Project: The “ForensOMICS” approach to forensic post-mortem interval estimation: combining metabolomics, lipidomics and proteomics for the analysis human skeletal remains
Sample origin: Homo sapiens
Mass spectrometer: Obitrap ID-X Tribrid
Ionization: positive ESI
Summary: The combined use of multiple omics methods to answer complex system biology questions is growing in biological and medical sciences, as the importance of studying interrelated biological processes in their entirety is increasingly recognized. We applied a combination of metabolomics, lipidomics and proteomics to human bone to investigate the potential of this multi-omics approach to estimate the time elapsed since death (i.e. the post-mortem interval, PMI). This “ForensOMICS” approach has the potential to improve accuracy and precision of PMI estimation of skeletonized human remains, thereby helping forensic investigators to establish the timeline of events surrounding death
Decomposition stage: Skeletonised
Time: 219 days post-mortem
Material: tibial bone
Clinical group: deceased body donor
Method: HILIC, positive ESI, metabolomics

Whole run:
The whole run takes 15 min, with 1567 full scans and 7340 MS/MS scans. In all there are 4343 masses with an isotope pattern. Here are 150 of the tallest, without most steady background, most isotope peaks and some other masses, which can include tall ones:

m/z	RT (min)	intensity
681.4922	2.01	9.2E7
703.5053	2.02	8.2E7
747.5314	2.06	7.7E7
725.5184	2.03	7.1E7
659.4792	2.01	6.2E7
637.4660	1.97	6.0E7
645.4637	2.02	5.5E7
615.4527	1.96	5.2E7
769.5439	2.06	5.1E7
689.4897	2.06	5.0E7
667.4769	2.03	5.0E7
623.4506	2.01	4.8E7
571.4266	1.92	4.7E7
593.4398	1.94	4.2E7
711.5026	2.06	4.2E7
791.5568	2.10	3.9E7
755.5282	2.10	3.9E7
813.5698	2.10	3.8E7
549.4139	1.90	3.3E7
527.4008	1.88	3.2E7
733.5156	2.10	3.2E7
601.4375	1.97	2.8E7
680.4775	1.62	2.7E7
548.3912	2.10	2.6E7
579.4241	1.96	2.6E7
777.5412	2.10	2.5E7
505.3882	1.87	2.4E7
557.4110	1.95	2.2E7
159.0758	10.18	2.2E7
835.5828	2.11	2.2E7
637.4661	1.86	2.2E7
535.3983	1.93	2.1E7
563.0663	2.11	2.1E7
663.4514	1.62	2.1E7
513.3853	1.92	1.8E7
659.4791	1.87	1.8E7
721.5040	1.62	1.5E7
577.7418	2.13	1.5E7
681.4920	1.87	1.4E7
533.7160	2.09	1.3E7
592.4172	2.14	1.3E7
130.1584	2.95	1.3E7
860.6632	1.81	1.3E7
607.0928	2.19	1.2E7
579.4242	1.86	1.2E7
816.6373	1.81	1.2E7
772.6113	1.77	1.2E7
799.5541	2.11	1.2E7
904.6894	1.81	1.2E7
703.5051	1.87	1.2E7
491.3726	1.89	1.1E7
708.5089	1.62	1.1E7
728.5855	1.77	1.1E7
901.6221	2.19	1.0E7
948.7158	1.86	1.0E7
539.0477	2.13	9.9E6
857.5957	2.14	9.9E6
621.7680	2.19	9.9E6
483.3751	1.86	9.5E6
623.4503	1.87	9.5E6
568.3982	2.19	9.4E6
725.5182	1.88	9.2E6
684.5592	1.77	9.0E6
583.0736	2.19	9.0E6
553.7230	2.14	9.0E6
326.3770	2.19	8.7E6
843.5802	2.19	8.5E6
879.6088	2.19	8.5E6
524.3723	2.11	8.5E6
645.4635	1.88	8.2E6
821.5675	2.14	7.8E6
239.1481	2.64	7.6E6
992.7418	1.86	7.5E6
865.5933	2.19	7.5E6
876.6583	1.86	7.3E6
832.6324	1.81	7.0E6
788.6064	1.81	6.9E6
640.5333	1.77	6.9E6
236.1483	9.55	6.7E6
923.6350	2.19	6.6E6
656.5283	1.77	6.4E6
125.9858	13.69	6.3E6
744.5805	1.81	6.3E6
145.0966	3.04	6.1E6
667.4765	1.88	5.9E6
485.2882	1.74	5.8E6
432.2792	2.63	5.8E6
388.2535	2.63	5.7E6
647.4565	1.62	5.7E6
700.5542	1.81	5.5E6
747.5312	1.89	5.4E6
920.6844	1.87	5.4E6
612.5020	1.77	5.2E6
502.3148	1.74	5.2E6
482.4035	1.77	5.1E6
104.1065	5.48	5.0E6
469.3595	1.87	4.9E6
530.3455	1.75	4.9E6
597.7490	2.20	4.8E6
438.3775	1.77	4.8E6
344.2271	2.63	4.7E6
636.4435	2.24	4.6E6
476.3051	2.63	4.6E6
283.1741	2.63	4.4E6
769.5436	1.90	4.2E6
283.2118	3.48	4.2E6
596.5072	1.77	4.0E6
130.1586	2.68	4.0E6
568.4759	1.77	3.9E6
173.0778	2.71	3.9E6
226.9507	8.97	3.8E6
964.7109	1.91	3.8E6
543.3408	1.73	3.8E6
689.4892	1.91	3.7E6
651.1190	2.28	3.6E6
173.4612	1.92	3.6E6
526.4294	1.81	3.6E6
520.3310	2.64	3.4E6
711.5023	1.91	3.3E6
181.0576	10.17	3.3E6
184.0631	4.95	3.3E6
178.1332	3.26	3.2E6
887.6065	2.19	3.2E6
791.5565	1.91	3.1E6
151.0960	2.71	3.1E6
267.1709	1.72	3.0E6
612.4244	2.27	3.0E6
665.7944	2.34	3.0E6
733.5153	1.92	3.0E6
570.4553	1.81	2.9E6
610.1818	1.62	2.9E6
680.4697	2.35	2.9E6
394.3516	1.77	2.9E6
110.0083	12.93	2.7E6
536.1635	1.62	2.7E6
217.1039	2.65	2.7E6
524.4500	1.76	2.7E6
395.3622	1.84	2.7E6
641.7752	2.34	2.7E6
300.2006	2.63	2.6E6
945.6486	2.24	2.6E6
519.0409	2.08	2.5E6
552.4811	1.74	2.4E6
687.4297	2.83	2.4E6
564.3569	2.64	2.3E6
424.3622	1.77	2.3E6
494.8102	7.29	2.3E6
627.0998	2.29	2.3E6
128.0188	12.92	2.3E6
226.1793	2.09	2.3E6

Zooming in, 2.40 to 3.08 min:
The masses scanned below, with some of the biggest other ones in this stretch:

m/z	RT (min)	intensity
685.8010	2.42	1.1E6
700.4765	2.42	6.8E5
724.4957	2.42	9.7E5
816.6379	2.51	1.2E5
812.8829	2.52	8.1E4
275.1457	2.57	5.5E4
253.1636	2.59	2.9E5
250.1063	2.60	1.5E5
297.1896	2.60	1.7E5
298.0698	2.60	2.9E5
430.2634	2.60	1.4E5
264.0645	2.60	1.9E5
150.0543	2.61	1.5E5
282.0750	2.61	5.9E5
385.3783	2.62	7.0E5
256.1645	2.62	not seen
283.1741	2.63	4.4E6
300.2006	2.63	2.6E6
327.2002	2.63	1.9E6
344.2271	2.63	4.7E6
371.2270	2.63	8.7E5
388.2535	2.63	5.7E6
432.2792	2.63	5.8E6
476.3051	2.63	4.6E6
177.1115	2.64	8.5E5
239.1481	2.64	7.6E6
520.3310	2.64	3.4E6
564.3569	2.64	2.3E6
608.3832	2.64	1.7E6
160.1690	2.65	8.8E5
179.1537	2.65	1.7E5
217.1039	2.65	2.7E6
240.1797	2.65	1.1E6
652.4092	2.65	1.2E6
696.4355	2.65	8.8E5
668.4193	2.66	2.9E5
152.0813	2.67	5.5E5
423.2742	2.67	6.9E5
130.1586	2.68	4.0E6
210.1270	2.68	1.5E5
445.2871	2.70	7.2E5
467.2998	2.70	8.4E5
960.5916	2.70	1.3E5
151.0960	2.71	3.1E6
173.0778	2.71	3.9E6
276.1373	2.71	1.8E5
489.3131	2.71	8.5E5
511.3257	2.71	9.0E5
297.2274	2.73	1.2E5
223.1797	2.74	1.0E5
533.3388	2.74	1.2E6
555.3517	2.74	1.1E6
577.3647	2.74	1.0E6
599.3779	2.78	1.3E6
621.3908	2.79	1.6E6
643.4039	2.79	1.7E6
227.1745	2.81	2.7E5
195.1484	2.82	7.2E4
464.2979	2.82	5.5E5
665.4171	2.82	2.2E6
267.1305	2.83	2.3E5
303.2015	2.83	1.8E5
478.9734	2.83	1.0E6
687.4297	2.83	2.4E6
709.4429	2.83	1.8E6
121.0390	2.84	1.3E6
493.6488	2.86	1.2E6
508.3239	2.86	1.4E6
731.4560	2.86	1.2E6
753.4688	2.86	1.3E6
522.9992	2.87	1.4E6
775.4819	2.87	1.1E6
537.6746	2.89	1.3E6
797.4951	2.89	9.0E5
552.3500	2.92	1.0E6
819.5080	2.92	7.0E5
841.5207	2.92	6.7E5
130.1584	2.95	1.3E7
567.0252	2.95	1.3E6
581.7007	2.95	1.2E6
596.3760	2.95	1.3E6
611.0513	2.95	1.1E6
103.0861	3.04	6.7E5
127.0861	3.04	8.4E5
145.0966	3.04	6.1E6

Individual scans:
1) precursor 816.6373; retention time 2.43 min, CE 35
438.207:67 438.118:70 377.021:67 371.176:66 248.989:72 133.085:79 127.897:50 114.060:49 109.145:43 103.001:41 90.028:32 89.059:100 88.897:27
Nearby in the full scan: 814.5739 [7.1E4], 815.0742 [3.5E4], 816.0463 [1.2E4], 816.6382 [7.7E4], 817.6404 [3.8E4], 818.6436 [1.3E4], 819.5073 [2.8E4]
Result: Ion formula probably C42H90NO13+. A better scan would help confirm this.

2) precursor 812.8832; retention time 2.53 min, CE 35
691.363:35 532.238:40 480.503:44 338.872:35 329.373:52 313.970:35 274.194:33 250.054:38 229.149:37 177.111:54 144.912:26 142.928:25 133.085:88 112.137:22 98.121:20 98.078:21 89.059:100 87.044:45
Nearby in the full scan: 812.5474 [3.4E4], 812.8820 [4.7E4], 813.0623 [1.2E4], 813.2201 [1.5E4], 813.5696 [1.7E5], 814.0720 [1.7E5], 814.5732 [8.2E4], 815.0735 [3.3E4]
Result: No annotation. The spectrum may be mixed.

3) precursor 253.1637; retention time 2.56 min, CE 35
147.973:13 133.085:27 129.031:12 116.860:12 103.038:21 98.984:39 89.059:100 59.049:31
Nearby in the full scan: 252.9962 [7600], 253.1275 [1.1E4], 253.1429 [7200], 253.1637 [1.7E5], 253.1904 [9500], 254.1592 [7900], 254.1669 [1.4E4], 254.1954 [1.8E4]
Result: Likely formula C11H24O6 ([M+H]+, ion C11H25O6+). Class: Organooxygen compounds.
Ranked candidates for C11H24O6 [M+H]+:
2,5,8,11,14-Pentaoxahexadecan-16-ol, COCCOCCOCCOCCOCCO (0.09)
COCCOCCOCOCCOCCOC (0.03)
something else (0.88)
Fragment ions:
59.049: C3H7O+
89.059: C4H9O2+
103.038: C4H7O3+
133.085: C6H13O3+

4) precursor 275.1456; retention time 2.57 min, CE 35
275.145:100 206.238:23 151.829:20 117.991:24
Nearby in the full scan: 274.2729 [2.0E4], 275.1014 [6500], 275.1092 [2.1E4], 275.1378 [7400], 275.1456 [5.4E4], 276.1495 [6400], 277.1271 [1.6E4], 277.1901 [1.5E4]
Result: Appears at about the same time as scan 3, and the two masses fit one molecule, C11H24O6, as [M+H]+ there and [M+Na]+ here. The ion is then C11H24NaO6+.

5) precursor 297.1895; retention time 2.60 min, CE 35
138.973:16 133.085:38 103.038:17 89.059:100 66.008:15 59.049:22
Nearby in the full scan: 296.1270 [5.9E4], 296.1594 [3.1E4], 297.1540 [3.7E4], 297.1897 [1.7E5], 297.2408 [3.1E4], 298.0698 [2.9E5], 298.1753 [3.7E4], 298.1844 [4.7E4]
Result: Likely formula C13H28O7 ([M+H]+, ion C13H29O7+). Class: Organooxygen compounds.
Ranked candidates for C13H28O7 [M+H]+:
hexaethylene glycol monomethyl ether, COCCOCCOCCOCCOCCOCCO (0.19)
CC(CO)OCCOCCOCCOCCOCCO (in silico) (0.11)
OCCCOCCOCCOCCOCCOCCO (0.10)
CC(O)COCCOCCOCCOCCOCCO (0.09)
something else (0.51)
Fragment ions:
59.049: C3H7O+
89.059: C4H9O2+
103.038: C4H7O3+
133.085: C6H13O3+

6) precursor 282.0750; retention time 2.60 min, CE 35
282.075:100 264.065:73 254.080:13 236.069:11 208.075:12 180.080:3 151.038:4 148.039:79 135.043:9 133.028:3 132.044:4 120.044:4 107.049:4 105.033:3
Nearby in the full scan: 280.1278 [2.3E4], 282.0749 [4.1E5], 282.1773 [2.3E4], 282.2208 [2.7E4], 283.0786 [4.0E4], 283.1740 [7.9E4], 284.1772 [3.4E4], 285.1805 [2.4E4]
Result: Likely formula C16H11NO4 ([M+H]+, ion C16H12NO4+).
Fragment ions:
107.049: C7H7O+
120.044: C7H6NO+
132.044: C8H6NO+
135.043: C8H7O2+
148.039: C8H6NO2+
151.038: C8H7O3+
180.080: C13H10N+
208.075: C14H10NO+ (C2H2O3 lost)
236.069: C15H10NO2+ (CH2O2 lost)
254.080: C15H12NO3+ (CO lost)
264.065: C16H10NO3+ (H2O lost)
282.075: C16H12NO4+ precursor

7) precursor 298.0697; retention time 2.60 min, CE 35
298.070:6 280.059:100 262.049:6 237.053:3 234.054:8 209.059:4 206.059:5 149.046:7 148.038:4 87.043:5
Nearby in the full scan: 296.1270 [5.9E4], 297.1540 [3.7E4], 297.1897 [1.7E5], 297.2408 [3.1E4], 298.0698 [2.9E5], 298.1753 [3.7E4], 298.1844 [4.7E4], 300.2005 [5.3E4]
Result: Likely formula C16H11NO5 ([M+H]+, ion C16H12NO5+).
Fragment ions:
148.038: C8H6NO2+
206.059: C14H8NO+ (C2H4O4 lost)
209.059: C14H9O2+ (C2H3NO3 lost)
234.054: C15H8NO2+ (CH2O2 + H2O lost)
280.059: C16H10NO4+ (H2O lost)
298.070: C16H12NO5+ precursor

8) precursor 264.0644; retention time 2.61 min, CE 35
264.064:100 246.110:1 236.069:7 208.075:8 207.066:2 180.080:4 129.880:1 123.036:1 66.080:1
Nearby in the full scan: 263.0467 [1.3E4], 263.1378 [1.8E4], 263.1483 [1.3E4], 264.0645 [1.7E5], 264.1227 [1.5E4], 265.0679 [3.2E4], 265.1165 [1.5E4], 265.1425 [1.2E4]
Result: Comes out with scan 6, and together they fit one molecule, C16H11NO4, as [M+H]+ there and [M+H-H2O]+ here. That would make the ion C16H10NO3+.
Fragment ions:
180.080: C13H10N+ (C3O3 lost)
207.066: C14H9NO+•
208.075: C14H10NO+ (C2O2 lost)
236.069: C15H10NO2+ (CO lost)
264.064: C16H10NO3+ precursor

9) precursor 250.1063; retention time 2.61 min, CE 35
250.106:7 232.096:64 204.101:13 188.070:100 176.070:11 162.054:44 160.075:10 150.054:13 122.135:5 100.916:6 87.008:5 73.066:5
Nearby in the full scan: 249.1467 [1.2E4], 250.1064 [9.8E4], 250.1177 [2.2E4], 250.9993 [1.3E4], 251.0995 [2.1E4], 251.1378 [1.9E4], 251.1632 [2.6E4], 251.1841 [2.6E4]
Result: Likely formula C13H15NO4 ([M+H]+, ion C13H16NO4+).
Ranked candidates for C13H15NO4 [M+H]+:
5-(3-oxo-4H-1,4-benzoxazin-6-yl)pentanoic acid, O=C(O)CCCCc1ccc2c(c1)NC(=O)CO2 (0.37)
5-(3-methyl-2-oxo-1,3-benzoxazol-5-yl)pentanoic acid, Cn1c(=O)oc2ccc(CCCCC(=O)O)cc21 (0.06)
5-(3-methyl-2-oxo-1,3-benzoxazol-6-yl)pentanoic acid, Cn1c(=O)oc2cc(CCCCC(=O)O)ccc21 (0.04)
something else (0.53)
Fragment ions:
87.008: C3H3O3+
150.054: C8H8NO2+
160.075: C10H10NO+ (C3H6O3 lost)
162.054: C9H8NO2+ (C4H8O2 lost)
176.070: C10H10NO2+ (C3H6O2 lost)
188.070: C11H10NO2+ (C2H6O2 lost)
204.101: C12H14NO2+ (CH2O2 lost)
232.096: C13H14NO3+ (H2O lost)
250.106: C13H16NO4+ precursor

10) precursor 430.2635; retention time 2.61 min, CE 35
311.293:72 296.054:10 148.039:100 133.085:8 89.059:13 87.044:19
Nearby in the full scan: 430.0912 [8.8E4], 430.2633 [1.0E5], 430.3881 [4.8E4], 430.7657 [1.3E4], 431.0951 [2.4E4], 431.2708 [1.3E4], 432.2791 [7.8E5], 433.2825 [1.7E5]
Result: Not annotated. The spectrum may be mixed.

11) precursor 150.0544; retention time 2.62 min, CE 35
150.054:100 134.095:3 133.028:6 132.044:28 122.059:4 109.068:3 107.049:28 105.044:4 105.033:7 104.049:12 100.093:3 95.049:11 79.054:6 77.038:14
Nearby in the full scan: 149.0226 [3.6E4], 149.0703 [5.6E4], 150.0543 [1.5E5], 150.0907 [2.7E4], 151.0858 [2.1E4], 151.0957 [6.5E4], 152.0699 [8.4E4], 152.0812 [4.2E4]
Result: Elutes with scan 9, whose fragments include this mass, so it may be a piece broken off in the ion source. Going by this scan only: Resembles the [M+H]+ spectrum of Jineol (Oc1cnc2c(O)cccc2c1, m/z 162.0550); the precursor differs by -C. 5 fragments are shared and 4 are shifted. That gives C8H7NO2 ([M+H]+). The scaffold is a hypothesis.
Fragment ions:
77.038: C6H5+ (C2H3NO2 lost)
79.054: C6H7+ (C2HNO2 lost)
95.049: C6H7O+ (C2HNO lost)
104.049: C7H6N+ (CH2O2 lost)
105.033: C7H5O+ (CH3NO lost)
107.049: C7H7O+ (HNCO lost)
122.059: C7H8NO+ (CO lost)
132.044: C8H6NO+ (H2O lost)
150.054: C8H8NO2+ precursor

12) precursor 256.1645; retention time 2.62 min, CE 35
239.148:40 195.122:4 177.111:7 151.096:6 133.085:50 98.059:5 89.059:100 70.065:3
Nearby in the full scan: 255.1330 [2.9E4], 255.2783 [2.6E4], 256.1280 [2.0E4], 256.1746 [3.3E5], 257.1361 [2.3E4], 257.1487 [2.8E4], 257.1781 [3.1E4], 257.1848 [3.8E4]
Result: Ion formula C12H22N3O3+; adduct and structure open. Another ion of the same compound would help confirm this.
Fragment ions:
98.059: C5H8NO+

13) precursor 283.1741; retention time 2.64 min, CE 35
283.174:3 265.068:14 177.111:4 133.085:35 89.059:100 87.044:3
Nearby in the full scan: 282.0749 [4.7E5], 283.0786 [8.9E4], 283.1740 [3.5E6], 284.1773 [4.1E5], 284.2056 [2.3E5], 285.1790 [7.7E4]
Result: Hexaethylene glycol, C12H26O7, [M+H]+, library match (level 2). SMILES OCCOCCOCCOCCOCCOCCO. Belongs to Organooxygen compounds.
Fragment ions:
87.044: C4H7O2+
89.059: C4H9O2+ (piece *CCOCCO)
133.085: C6H13O3+ (piece *CCOCCOCCO)
177.111: C8H17O4+ (piece *CCOCCOCCOCCO)
283.174: C12H27O7+ precursor

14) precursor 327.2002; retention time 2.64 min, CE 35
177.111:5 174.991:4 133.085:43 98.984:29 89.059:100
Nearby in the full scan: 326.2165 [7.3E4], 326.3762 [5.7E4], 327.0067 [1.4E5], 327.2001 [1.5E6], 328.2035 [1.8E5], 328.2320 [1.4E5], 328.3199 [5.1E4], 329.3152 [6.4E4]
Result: heptaethylene glycol, OCCOCCOCCOCCOCCOCCOCCO; C14H30O8, [M+H]+. No standard was run. Class: Organooxygen compounds.
Ranked candidates for C14H30O8 [M+H]+:
heptaethylene glycol, OCCOCCOCCOCCOCCOCCOCCO (0.96)
something else (0.04)
Fragment ions:
89.059: C4H9O2+ (piece *CCOCCO)
133.085: C6H13O3+ (piece *CCOCCOCCO)
177.111: C8H17O4+ (piece *CCOCCOCCOCCO)

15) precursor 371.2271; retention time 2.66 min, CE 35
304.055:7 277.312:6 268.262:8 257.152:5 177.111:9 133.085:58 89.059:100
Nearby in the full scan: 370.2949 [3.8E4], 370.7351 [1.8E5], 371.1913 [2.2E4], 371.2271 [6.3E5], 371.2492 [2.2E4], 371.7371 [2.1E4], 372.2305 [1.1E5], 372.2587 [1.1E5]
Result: Octaethylene glycol, OCCOCCOCCOCCOCCOCCOCCOCCO; C16H34O9, [M+H]+. No standard was run. Class: Organooxygen compounds.
Ranked candidates for C16H34O9 [M+H]+:
Octaethylene glycol, OCCOCCOCCOCCOCCOCCOCCOCCO (0.90)
something else (0.10)
Fragment ions:
89.059: C4H9O2+ (piece *CCOCCO)
133.085: C6H13O3+ (piece *CCOCCOCCO)
177.111: C8H17O4+ (piece *CCOCCOCCOCCO)

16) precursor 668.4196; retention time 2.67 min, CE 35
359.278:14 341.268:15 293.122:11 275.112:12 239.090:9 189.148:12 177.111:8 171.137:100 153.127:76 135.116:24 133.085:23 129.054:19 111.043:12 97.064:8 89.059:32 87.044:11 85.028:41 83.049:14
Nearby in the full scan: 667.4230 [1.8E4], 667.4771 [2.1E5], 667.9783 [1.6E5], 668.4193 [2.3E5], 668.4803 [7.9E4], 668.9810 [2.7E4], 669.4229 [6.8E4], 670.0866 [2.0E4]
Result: Likely formula C32H58O13 ([M+NH4]+, ion C32H62NO13+).
Ranked candidates for C32H58O13 [M+NH4]+:
Rha-Rha-C10-C10, CCCCCCCC(CC(=O)O)OC(=O)CC(CCCCCCC)OC1OC(C)C(O)C(O)C1OC1OC(C)C(O)C(O)C1O (0.17)
CCCCCCCC(CC(=O)O)OC(=O)CC(CCCCCCC)OC1OC(C)C(O)C(OC2OC(C)C(O)C(O)C2O)C1O (0.06)
something else (0.77)
Fragment ions:
83.049: C5H7O+
85.028: C4H5O2+
87.044: C4H7O2+
89.059: C4H9O2+
97.064: C6H9O+
111.043: C6H7O2+
129.054: C6H9O3+
133.085: C6H13O3+
135.116: C10H15+
153.127: C10H17O+
171.137: C10H19O2+
177.111: C8H17O4+
189.148: C10H21O3+
239.090: C12H15O5+
275.112: C12H19O7+
293.122: C12H21O8+
341.268: C20H37O4+

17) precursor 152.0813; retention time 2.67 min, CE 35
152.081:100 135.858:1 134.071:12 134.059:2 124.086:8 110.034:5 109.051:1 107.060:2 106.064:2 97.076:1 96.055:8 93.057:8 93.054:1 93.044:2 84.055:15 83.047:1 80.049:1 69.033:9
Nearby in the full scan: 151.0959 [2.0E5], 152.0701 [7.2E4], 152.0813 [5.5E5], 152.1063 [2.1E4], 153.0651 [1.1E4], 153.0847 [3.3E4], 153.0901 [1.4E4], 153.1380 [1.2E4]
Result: Likely formula C7H9N3O ([M+H]+, ion C7H10N3O+).
Fragment ions:
69.033: C4H5O+ (C3H5N3 lost)
80.049: C5H6N+ (C2H4N2O lost)
84.055: C3H6N3+ (C4H4O lost)
93.044: C5H5N2+ (C2H5NO lost)
93.057: C6H7N+•
96.055: C4H6N3+ (C3H4O lost)
97.076: C5H9N2+ (C2HNO lost)
107.060: C6H7N2+ (CH3NO lost)
110.034: C4H4N3O+ (C3H6 lost)
124.086: C6H10N3+ (CO lost)
134.071: C7H8N3+ (H2O lost)
152.081: C7H10N3O+ precursor

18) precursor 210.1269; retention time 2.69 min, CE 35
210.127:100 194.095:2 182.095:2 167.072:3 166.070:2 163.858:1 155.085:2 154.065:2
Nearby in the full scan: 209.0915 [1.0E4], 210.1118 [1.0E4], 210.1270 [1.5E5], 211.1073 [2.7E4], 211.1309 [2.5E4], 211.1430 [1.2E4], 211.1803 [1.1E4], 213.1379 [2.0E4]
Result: Ion formula C15H16N+; adduct and structure open.
Fragment ions:
154.065: C11H8N+ (C4H8 lost)
155.085: C12H11+ (C3H5N lost)
167.072: C12H9N+•
182.095: C13H12N+ (C2H4 lost)
194.095: C14H12N+ (CH4 lost)
210.127: C15H16N+ precursor

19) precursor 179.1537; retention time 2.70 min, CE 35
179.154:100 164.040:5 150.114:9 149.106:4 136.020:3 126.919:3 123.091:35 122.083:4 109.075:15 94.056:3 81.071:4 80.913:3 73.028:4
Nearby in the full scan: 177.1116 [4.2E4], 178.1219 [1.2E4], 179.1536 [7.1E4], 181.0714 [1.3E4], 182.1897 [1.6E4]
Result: Ion formula C11H19N2+; adduct and structure open.
Fragment ions:
109.075: C6H9N2+ (C5H10 lost)
122.083: C7H10N2+•
123.091: C7H11N2+ (C4H8 lost)
149.106: C9H13N2+ (C2H6 lost)
150.114: C9H14N2+•
179.154: C11H19N2+ precursor

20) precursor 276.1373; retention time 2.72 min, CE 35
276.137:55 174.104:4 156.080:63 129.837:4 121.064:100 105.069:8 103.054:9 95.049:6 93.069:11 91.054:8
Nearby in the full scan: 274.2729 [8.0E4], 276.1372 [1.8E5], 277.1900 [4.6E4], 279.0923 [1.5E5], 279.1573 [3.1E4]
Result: Likely formula C19H18NO ([M]+, ion C19H18NO+). Class: Pyridines and derivatives.
Fragment ions:
91.054: C7H7+
93.069: C7H9+
95.049: C6H7O+
103.054: C8H7+
105.069: C8H9+
121.064: C8H9O+
156.080: C11H10N+
276.137: C19H18NO+ precursor

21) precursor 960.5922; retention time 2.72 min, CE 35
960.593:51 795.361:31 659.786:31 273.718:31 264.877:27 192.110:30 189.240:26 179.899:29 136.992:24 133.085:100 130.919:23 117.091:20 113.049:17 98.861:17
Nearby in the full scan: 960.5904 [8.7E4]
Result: No confident match or formula.

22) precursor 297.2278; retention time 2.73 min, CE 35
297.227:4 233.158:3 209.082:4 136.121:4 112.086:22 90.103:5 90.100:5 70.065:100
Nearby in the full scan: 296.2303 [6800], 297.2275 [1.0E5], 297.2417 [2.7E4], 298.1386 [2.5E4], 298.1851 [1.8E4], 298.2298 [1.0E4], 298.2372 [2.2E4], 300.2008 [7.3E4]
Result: Tentative formulas, best first: C15H29N4O2+ 0.20.

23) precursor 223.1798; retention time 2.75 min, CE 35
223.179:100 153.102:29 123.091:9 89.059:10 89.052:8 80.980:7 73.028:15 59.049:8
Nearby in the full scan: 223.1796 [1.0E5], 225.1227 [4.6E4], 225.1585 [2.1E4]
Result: Unassigned.

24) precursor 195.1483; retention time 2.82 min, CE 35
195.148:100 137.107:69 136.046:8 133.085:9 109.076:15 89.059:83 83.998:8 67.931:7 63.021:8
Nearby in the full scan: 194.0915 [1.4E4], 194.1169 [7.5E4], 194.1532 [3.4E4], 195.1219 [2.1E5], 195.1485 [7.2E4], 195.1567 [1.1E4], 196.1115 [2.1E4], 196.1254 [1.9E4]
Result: Ion formula C11H19N2O+; adduct and structure open. Another ion of the same compound would help confirm this. The spectrum may be mixed.

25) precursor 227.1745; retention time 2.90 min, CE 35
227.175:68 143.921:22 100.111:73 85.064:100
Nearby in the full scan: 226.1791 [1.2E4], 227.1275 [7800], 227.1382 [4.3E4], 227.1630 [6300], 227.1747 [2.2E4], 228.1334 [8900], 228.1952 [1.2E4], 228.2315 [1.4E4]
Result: Likely formula C12H22N2O2 ([M+H]+, ion C12H23N2O2+). The spectrum may be mixed.
Fragment ions:
85.064: C5H9O+
100.111: C6H14N+
227.175: C12H23N2O2+ precursor

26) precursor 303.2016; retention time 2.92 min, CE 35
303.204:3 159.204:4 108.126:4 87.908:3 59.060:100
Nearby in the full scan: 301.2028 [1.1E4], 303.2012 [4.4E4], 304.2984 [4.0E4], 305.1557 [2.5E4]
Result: Ion formula probably C13H27N4O4+. Another ion of the same compound would help confirm this.
Fragment ions:
59.060: C2H7N2+
303.204: C13H27N4O4+ precursor

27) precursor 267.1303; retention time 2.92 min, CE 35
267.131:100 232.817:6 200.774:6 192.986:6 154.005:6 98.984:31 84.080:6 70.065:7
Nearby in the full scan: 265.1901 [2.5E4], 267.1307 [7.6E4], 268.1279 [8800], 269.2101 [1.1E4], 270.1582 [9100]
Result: Ion formula probably C11H20N2NaO4+. A better scan would help confirm this.
Fragment ions:
70.065: C4H8N+
84.080: C5H10N+
267.131: C11H20N2NaO4+ precursor

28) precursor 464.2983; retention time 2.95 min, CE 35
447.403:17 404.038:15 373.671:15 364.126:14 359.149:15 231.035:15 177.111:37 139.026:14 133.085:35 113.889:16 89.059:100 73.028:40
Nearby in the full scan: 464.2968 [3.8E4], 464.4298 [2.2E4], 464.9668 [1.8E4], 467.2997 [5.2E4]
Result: Tentative formulas, best first: C26H42NO6+ 0.26.

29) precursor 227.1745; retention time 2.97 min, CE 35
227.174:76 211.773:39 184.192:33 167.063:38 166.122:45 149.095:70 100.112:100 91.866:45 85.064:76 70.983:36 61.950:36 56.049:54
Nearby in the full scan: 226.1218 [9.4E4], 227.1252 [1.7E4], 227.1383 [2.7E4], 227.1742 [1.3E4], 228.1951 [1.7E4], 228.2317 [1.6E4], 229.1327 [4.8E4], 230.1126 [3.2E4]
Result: Ion formula probably C12H23N2O2+. The spectrum may be mixed.
Fragment ions:
56.049: C3H6N+
85.064: C5H9O+
100.112: C6H14N+
149.095: C10H13O+
166.122: C10H16NO+ (C2H7NO lost)
227.174: C12H23N2O2+ precursor

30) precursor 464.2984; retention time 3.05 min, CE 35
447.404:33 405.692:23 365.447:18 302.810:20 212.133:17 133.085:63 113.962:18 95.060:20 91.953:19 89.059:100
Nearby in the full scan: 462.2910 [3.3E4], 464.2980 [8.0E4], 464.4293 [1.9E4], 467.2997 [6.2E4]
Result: Not annotated.

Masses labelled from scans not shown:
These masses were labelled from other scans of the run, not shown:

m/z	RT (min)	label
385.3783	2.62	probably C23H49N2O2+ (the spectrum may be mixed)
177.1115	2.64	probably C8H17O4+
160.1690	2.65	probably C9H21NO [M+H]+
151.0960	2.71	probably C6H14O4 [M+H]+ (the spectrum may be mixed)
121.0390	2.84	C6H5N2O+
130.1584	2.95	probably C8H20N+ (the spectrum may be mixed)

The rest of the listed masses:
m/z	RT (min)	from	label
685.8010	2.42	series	likely an ethoxylated polymer, one of a series with steps of C2H4O
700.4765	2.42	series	likely an ethoxylated polymer, one of a series with steps of C2H4O
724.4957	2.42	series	likely an ethoxylated polymer, one of a series with steps of C2H4O
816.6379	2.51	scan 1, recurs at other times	tentatively C42H90NO13+ (perhaps background, or a peak's tail)
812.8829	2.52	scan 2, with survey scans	probably an isotope peak of 812.5488
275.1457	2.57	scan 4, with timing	probably [M+Na]+ of the molecule that gives 253.1636 (C11H24O6)
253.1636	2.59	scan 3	probably C11H24O6 [M+H]+
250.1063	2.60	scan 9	probably C13H15NO4 [M+H]+
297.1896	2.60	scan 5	probably C13H28O7 [M+H]+
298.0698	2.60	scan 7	probably C16H11NO5 [M+H]+
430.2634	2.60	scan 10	not assigned
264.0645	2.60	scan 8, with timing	probably [M+H-H2O]+ of the molecule that gives 282.0750 (C16H11NO4)
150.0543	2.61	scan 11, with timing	C8H8NO2+, probably an in-source fragment of the molecule that gives 250.1063 (C13H15NO4)
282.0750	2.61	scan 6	probably C16H11NO4 [M+H]+
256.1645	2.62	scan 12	probably C12H22N3O3+ (not in the survey scan, so doubtful)
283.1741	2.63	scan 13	putatively Hexaethylene glycol, C12H26O7 [M+H]+, usually a lab contaminant
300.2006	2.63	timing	probably [M+NH4]+ of the molecule that gives 283.1741 (putatively Hexaethylene glycol), usually a lab contaminant
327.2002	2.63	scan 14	heptaethylene glycol, C14H30O8 [M+H]+, usually a lab contaminant
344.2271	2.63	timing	probably [M+NH4]+ of the molecule that gives 327.2002 (heptaethylene glycol), usually a lab contaminant
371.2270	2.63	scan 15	Octaethylene glycol, C16H34O9 [M+H]+, usually a lab contaminant
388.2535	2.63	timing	probably [M+NH4]+ of the molecule that gives 371.2270 (Octaethylene glycol), usually a lab contaminant
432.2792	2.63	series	likely an ethoxylated polymer, one of a series with steps of C2H4O
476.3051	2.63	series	likely an ethoxylated polymer, one of a series with steps of C2H4O
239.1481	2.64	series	likely an ethoxylated polymer, one of a series with steps of C2H4O
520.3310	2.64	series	likely an ethoxylated polymer, one of a series with steps of C2H4O
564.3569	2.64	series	likely an ethoxylated polymer, one of a series with steps of C2H4O
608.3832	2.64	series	likely an ethoxylated polymer, one of a series with steps of C2H4O
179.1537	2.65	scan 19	C11H19N2+
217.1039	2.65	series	likely an ethoxylated polymer, one of a series with steps of C2H4O
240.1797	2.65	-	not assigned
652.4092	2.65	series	likely an ethoxylated polymer, one of a series with steps of C2H4O
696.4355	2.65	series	likely an ethoxylated polymer, one of a series with steps of C2H4O
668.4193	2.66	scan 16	probably C32H58O13 [M+NH4]+
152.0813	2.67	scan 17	probably C7H9N3O [M+H]+
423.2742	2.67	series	likely an ethoxylated polymer, one of a series with steps of C2H4O
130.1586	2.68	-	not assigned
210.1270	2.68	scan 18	C15H16N+
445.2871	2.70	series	likely an ethoxylated polymer, one of a series with steps of C2H4O
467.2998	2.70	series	likely an ethoxylated polymer, one of a series with steps of C2H4O
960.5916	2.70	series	likely an ethoxylated polymer, one of a series with steps of C2H4O
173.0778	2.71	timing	probably [M+Na]+ of the molecule that gives 151.0960 (C6H14O4)
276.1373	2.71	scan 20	probably C19H18NO [M]+
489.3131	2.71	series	likely an ethoxylated polymer, one of a series with steps of C2H4O
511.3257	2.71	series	likely an ethoxylated polymer, one of a series with steps of C2H4O
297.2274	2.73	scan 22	not assigned
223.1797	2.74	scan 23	not assigned
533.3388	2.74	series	likely an ethoxylated polymer, one of a series with steps of C2H4O
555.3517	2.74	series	likely an ethoxylated polymer, one of a series with steps of C2H4O
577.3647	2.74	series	likely an ethoxylated polymer, one of a series with steps of C2H4O
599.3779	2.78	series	likely an ethoxylated polymer, one of a series with steps of C2H4O
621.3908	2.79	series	likely an ethoxylated polymer, one of a series with steps of C2H4O
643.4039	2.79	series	likely an ethoxylated polymer, one of a series with steps of C2H4O
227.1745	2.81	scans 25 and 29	probably C12H22N2O2 [M+H]+ (the spectrum may be mixed)
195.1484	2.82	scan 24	probably C11H19N2O+ (the spectrum may be mixed)
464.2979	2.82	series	likely an ethoxylated polymer, one of a series with steps of C2H4O
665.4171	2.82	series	likely an ethoxylated polymer, one of a series with steps of C2H4O
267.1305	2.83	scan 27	tentatively C11H20N2NaO4+
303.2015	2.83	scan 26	tentatively C13H27N4O4+
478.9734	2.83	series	likely an ethoxylated polymer, one of a series with steps of C2H4O
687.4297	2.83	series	likely an ethoxylated polymer, one of a series with steps of C2H4O
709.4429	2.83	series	likely an ethoxylated polymer, one of a series with steps of C2H4O
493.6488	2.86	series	likely an ethoxylated polymer, one of a series with steps of C2H4O
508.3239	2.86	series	likely an ethoxylated polymer, one of a series with steps of C2H4O
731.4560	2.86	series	likely an ethoxylated polymer, one of a series with steps of C2H4O
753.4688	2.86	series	likely an ethoxylated polymer, one of a series with steps of C2H4O
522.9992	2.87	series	likely an ethoxylated polymer, one of a series with steps of C2H4O
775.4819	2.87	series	likely an ethoxylated polymer, one of a series with steps of C2H4O
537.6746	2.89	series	likely an ethoxylated polymer, one of a series with steps of C2H4O
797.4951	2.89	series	likely an ethoxylated polymer, one of a series with steps of C2H4O
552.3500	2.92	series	likely an ethoxylated polymer, one of a series with steps of C2H4O
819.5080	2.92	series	likely an ethoxylated polymer, one of a series with steps of C2H4O
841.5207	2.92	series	likely an ethoxylated polymer, one of a series with steps of C2H4O
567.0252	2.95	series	likely an ethoxylated polymer, one of a series with steps of C2H4O
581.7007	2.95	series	likely an ethoxylated polymer, one of a series with steps of C2H4O
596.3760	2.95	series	likely an ethoxylated polymer, one of a series with steps of C2H4O
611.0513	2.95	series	likely an ethoxylated polymer, one of a series with steps of C2H4O
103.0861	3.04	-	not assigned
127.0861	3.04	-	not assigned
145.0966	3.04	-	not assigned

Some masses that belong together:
- At 2.59 min, 2 masses probably come from one molecule, C11H24O6: 253.1636 [M+H]+ and 275.1457 [M+Na]+.
- At 2.60 min, 2 masses probably come from one molecule, C13H15NO4: 250.1063 [M+H]+ and 150.0543 fragment.
- At 2.61 min, 2 masses probably come from one molecule, C16H11NO4: 282.0750 [M+H]+ and 264.0645 [M+H-H2O]+.
- At 2.63 min, 2 masses probably come from one molecule, putatively Hexaethylene glycol (C12H26O7), usually a lab contaminant: 283.1741 [M+H]+ and 300.2006 [M+NH4]+.
- At 2.63 min, 2 masses probably come from one molecule, heptaethylene glycol (C14H30O8), usually a lab contaminant: 327.2002 [M+H]+ and 344.2271 [M+NH4]+.
- At 2.63 min, 2 masses probably come from one molecule, Octaethylene glycol (C16H34O9), usually a lab contaminant: 371.2270 [M+H]+ and 388.2535 [M+NH4]+.
- At 2.71 min, 2 masses probably come from one molecule, C6H14O4: 151.0960 [M+H]+ and 173.0778 [M+Na]+.